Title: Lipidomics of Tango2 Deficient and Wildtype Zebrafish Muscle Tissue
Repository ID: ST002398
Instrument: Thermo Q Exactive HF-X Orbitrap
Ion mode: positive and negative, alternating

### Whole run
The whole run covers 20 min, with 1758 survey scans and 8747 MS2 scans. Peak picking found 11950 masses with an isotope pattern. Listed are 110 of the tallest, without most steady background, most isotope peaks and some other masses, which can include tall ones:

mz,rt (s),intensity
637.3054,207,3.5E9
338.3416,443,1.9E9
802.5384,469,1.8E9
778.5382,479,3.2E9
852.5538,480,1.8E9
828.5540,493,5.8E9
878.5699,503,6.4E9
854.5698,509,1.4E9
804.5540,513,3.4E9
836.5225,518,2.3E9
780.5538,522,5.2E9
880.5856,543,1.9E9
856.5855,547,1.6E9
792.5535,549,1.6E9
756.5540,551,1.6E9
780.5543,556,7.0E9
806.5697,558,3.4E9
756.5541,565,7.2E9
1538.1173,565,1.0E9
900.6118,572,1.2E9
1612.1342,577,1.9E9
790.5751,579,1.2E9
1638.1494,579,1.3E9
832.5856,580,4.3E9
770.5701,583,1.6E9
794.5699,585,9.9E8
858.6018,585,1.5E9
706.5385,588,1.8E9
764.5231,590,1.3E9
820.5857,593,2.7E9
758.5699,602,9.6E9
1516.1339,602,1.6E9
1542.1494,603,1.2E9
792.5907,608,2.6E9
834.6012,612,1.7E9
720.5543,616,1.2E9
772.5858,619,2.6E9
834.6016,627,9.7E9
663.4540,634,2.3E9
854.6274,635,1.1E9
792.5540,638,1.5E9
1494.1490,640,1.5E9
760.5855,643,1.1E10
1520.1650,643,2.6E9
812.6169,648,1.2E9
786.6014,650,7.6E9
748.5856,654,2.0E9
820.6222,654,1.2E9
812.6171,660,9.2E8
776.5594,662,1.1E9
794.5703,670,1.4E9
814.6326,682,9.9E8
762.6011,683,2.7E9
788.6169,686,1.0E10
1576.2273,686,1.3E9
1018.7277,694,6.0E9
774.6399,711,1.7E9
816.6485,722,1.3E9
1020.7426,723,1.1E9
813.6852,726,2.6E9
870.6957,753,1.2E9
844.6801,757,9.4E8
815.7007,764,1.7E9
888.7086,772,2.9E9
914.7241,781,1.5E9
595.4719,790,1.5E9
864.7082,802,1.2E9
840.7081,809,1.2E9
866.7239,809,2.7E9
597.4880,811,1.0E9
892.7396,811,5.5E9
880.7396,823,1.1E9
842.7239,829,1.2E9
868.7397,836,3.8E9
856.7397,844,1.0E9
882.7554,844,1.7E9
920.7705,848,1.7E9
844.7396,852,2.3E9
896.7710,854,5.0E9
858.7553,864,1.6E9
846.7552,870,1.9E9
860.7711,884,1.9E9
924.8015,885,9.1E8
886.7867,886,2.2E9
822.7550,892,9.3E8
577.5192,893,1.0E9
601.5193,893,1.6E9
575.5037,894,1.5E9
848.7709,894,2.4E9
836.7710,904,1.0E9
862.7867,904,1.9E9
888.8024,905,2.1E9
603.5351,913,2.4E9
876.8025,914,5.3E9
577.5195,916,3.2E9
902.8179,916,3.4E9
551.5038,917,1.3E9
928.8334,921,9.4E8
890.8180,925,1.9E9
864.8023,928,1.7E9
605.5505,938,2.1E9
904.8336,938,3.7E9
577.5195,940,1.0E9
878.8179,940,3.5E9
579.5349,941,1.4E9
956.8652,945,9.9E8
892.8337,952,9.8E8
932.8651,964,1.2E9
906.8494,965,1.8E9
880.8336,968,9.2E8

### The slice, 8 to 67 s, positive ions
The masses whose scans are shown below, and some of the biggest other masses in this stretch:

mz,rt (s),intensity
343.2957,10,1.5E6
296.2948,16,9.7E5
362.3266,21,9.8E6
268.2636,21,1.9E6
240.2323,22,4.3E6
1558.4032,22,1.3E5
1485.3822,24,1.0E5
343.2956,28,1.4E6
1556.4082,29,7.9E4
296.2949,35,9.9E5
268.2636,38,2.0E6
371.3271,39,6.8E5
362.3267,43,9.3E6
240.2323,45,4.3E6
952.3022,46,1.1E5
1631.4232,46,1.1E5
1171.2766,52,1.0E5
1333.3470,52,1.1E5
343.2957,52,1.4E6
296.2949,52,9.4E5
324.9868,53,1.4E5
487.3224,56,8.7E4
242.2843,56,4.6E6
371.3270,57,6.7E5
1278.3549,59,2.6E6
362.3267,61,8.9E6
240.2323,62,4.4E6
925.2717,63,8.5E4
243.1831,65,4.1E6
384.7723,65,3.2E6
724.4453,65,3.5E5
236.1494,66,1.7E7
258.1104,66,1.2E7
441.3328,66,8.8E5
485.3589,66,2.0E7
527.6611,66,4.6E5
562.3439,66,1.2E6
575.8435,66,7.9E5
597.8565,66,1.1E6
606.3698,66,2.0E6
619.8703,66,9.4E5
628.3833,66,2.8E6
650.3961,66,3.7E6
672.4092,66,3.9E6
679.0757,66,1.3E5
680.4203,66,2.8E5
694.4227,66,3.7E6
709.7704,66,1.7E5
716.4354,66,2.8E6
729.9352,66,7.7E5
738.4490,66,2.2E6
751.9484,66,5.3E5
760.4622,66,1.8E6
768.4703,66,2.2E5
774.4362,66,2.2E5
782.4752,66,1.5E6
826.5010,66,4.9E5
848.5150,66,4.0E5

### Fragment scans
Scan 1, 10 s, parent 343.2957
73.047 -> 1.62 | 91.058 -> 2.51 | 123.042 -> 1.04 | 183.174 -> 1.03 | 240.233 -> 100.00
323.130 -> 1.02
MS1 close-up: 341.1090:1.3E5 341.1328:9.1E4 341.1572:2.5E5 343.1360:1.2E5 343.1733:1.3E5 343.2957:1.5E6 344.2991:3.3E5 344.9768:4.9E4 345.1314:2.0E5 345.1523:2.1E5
The ion is C19H39N2O3+. Confidence 1.00. Likely class: Carboxylic acids and derivatives.

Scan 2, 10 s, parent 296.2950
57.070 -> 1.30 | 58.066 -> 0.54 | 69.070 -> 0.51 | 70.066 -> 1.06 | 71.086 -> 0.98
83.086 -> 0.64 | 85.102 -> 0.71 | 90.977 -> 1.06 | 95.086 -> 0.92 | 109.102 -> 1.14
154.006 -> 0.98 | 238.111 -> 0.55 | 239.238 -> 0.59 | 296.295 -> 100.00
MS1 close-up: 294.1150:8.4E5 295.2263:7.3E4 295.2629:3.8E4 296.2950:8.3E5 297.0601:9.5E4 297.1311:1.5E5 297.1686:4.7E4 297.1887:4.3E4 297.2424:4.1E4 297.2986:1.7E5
The ion is C19H38NO+. Confidence 0.95.

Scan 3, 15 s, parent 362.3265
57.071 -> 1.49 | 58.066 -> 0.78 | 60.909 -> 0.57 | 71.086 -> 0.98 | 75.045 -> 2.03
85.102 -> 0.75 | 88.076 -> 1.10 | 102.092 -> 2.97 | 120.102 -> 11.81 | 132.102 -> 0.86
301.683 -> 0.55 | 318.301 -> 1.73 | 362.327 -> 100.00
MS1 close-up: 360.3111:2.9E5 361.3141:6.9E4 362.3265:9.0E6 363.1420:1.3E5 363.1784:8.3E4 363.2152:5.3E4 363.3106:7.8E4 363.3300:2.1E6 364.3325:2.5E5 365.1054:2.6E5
Peaks explained: 120.102 C5H14NO2+, 102.092 C5H12NO+. The ion is C20H44NO4+. Confidence 1.00. Likely class: Organonitrogen compounds.

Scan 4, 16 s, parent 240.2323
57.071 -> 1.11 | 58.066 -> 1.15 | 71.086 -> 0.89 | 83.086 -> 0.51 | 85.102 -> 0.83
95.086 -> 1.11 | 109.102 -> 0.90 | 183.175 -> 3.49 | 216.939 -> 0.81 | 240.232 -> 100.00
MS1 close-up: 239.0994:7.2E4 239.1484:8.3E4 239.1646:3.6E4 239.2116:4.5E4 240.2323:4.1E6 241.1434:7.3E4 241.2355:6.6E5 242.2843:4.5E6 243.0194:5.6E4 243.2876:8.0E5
Fragments: 183.175 C12H23O+, 58.066 C3H8N+, 57.071 C4H9+. The ion is C15H30NO+. Confidence 1.00.

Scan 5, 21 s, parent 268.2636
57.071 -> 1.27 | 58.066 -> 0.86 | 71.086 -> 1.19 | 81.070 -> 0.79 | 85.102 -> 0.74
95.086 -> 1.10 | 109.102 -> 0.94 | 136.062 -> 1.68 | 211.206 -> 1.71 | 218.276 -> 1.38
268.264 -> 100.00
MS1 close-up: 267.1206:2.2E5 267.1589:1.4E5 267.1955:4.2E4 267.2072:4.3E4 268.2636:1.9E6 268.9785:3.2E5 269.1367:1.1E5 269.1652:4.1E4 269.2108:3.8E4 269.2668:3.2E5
The ion is C17H34NO+. Confidence 1.00.

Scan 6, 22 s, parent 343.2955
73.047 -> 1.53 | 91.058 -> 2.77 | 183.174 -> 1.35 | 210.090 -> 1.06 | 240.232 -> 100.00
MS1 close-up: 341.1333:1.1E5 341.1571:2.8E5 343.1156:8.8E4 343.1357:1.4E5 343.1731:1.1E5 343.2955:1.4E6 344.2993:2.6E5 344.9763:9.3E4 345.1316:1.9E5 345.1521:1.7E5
The ion is C19H39N2O3+. Confidence 1.00.

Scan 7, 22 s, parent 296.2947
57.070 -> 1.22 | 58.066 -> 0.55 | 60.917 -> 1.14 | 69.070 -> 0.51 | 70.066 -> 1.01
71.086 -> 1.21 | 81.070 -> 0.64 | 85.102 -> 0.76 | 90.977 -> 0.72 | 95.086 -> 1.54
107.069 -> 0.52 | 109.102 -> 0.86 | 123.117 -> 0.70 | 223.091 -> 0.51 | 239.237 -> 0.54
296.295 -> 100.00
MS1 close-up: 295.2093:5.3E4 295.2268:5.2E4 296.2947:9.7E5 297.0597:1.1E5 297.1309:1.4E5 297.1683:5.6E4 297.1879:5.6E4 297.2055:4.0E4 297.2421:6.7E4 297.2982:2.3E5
The ion is C19H38NO+. Confidence 0.95.

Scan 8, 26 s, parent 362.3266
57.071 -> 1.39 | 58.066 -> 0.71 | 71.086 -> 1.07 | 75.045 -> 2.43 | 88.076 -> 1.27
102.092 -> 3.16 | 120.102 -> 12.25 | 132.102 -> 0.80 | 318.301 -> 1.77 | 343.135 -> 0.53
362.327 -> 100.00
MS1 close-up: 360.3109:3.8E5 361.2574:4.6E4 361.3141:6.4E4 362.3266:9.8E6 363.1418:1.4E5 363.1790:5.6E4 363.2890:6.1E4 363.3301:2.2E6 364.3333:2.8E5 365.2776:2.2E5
The ion is C20H44NO4+. Confidence 1.00. Likely class: Organonitrogen compounds.

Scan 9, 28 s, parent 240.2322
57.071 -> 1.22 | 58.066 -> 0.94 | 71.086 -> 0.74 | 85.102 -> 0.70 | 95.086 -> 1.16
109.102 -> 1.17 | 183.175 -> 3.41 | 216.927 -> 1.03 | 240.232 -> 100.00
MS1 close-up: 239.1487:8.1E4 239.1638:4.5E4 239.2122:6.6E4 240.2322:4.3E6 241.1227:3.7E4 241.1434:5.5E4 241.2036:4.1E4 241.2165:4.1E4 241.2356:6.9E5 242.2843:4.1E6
Fragment formulas: 183.175 C12H23O+, 109.102 C8H13+, 57.071 C4H9+. The ion is C15H30NO+. Confidence 1.00.

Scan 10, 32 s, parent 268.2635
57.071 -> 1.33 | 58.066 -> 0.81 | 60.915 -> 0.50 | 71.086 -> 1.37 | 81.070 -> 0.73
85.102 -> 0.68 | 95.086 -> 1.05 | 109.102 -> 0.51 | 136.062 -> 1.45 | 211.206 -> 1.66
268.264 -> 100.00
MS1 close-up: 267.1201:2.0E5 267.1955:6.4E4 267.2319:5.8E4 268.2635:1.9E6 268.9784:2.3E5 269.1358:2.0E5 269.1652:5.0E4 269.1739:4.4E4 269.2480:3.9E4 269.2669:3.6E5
Fragment formulas: 211.206 C14H27O+, 71.086 C5H11+. The ion is C17H34NO+. Confidence 1.00.

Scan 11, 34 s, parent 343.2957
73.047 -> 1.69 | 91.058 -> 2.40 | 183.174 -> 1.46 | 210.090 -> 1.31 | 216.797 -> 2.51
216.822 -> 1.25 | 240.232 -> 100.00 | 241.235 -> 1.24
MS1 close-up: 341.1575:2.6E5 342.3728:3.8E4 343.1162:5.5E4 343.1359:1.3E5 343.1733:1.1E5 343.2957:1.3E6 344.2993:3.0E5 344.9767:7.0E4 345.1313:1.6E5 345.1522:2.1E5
The ion is C19H39N2O3+. Confidence 1.00.

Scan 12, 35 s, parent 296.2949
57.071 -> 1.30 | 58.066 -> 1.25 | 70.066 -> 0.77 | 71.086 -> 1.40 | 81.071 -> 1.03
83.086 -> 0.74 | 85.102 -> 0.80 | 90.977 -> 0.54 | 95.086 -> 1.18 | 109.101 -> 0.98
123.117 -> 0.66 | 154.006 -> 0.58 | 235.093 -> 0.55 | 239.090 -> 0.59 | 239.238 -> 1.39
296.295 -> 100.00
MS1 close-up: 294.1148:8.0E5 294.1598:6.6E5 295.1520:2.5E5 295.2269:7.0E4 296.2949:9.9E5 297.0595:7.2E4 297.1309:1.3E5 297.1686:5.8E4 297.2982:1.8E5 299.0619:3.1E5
The ion is C19H38NO+. Confidence 0.94.
Chance of each structure:
R-Palmitoyl-(2-methyl) Ethanolamide, CCCCCCCCCCCCCCCC(=O)NCC(C)O as [M+H-H2O]+ 0.06
N-cyclopropylhexadecanamide, CCCCCCCCCCCCCCCC(=O)NC1CC1 as [M+H]+ 0.05
none of these 0.89

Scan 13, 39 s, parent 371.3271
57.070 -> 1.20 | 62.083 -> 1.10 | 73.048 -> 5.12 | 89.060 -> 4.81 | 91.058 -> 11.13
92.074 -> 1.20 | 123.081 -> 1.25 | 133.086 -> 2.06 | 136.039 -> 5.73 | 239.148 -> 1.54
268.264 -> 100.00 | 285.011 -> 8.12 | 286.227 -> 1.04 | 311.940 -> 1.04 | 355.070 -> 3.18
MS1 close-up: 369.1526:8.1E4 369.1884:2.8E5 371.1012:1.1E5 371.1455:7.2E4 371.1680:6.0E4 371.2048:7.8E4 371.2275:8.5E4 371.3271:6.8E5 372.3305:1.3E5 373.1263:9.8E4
The ion is C21H43N2O3+. Confidence 1.00.

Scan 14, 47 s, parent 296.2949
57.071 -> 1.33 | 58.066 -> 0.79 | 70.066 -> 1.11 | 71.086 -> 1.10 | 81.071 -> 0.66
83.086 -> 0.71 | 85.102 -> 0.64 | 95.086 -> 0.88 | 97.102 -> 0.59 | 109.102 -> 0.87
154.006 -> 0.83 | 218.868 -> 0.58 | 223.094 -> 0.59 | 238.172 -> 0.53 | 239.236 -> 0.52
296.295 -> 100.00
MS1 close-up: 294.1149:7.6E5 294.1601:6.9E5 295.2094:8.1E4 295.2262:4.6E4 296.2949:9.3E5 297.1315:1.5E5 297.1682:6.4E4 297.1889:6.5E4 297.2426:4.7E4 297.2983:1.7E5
Assigned ions: 109.102 C8H13+, 95.086 C7H11+, 71.086 C5H11+, 70.066 C4H8N+, 58.066 C3H8N+, 57.071 C4H9+. The ion is C19H38NO+. Confidence 0.95.

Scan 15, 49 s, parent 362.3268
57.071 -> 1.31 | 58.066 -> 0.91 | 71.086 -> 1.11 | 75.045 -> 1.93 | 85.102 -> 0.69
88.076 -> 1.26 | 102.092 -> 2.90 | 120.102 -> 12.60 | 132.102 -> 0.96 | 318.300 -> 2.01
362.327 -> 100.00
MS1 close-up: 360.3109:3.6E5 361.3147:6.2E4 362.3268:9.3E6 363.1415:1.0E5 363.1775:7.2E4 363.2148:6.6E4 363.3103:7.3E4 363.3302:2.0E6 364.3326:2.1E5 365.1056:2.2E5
The ion is C20H44NO4+. Confidence 1.00. Likely class: Organonitrogen compounds.

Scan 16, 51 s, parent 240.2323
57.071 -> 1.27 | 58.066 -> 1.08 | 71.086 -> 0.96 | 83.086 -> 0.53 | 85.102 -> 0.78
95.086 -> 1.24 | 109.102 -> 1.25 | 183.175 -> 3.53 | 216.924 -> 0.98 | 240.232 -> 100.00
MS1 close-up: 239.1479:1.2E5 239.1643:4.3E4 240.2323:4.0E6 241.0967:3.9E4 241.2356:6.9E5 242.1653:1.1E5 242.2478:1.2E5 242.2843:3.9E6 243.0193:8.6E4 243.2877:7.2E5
The ion is C15H30NO+. Confidence 1.00.

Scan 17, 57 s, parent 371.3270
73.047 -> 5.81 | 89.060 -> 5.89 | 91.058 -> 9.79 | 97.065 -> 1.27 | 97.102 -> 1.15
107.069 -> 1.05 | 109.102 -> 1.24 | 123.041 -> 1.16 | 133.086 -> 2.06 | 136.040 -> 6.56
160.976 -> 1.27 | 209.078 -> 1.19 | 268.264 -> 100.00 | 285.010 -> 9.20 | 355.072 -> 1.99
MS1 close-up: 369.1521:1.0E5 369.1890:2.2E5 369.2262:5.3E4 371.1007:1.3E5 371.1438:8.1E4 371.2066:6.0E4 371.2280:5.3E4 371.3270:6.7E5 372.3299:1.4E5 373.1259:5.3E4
The ion is C21H43N2O3+. Confidence 1.00.

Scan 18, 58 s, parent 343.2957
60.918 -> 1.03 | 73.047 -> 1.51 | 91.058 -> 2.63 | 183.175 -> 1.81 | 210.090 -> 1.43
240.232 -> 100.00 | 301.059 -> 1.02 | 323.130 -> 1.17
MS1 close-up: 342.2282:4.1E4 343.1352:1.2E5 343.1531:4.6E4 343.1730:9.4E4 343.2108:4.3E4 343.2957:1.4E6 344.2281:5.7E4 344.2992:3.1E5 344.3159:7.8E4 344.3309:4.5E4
The ion is C19H39N2O3+. Confidence 1.00. Likely class: Carboxylic acids and derivatives.

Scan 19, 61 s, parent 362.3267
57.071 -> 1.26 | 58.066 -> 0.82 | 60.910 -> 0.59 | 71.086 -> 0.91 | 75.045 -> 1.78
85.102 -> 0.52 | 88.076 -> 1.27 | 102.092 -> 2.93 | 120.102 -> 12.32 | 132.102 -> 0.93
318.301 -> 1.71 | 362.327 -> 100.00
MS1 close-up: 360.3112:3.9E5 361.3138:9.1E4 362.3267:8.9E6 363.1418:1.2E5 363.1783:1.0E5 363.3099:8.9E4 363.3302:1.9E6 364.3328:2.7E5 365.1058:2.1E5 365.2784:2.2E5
Assigned ions: 120.102 C5H14NO2+, 102.092 C5H12NO+, 75.045 C3H7O2+. The ion is C20H44NO4+. Confidence 1.00. Likely class: Organonitrogen compounds.

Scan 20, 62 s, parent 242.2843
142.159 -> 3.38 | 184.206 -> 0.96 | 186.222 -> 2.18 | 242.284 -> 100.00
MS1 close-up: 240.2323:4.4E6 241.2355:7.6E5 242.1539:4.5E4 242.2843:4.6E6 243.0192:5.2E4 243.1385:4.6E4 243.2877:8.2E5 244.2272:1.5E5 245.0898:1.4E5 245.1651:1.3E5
[M]+ of C16H36N; best candidate, uncertain: Tetrabutylammonium, CCCC[N+](CCCC)(CCCC)CCCC. Confidence 0.54. Likely class: Organonitrogen compounds.
Chance of each structure for C16H36N [M]+:
Tetrabutylammonium, CCCC[N+](CCCC)(CCCC)CCCC 0.54
none of these 0.46

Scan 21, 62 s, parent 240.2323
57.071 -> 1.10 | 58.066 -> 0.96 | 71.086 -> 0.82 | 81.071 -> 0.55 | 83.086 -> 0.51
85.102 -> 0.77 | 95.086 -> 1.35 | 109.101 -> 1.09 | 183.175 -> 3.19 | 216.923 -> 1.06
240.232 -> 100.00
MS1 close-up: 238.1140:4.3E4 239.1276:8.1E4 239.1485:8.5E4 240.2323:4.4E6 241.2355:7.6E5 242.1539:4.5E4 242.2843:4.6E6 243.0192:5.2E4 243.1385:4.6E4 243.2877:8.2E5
The ion is C15H30NO+. Confidence 1.00.

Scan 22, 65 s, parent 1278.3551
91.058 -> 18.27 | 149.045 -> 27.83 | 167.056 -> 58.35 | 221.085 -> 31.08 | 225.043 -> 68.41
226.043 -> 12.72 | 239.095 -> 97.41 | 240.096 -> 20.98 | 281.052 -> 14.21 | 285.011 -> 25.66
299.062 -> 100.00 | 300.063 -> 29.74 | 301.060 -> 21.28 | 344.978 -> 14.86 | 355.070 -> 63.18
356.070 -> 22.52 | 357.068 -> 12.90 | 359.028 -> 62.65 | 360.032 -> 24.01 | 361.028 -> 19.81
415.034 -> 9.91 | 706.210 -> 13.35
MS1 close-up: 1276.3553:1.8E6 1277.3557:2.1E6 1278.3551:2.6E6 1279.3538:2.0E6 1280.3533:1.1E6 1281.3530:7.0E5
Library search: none. No confident formula. Fragments with one fitting formula: 149.045 C5H9O5+.

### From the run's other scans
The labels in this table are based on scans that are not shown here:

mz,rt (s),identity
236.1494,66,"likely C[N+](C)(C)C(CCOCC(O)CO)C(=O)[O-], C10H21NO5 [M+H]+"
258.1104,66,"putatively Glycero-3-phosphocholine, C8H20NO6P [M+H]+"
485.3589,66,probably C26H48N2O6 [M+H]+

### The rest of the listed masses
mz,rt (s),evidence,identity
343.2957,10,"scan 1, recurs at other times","C19H39N2O3+ (perhaps background, or a peak's tail)"
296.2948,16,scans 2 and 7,C19H38NO+
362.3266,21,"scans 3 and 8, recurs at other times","C20H44NO4+ (perhaps background, or a peak's tail)"
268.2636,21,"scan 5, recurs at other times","C17H34NO+ (perhaps background, or a peak's tail)"
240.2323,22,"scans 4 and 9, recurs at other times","C15H30NO+ (perhaps background, or a peak's tail)"
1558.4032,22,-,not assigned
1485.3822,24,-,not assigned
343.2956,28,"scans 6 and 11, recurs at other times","C19H39N2O3+ (perhaps background, or a peak's tail)"
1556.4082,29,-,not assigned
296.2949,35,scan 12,C19H38NO+
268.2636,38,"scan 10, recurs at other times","C17H34NO+ (perhaps background, or a peak's tail)"
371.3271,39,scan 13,C21H43N2O3+
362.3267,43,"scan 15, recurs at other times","C20H44NO4+ (perhaps background, or a peak's tail)"
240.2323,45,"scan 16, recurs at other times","C15H30NO+ (perhaps background, or a peak's tail)"
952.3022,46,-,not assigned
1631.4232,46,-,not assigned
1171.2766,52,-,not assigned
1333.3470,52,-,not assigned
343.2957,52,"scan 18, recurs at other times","C19H39N2O3+ (perhaps background, or a peak's tail)"
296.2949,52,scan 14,C19H38NO+
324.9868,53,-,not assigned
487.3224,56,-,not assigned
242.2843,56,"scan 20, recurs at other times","tentatively Tetrabutylammonium, C16H36N [M]+, usually a lab contaminant (perhaps background, or a peak's tail)"
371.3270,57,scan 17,C21H43N2O3+
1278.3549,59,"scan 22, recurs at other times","not assigned (perhaps background, or a peak's tail)"
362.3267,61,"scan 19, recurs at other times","C20H44NO4+ (perhaps background, or a peak's tail)"
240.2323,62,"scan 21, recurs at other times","C15H30NO+ (perhaps background, or a peak's tail)"
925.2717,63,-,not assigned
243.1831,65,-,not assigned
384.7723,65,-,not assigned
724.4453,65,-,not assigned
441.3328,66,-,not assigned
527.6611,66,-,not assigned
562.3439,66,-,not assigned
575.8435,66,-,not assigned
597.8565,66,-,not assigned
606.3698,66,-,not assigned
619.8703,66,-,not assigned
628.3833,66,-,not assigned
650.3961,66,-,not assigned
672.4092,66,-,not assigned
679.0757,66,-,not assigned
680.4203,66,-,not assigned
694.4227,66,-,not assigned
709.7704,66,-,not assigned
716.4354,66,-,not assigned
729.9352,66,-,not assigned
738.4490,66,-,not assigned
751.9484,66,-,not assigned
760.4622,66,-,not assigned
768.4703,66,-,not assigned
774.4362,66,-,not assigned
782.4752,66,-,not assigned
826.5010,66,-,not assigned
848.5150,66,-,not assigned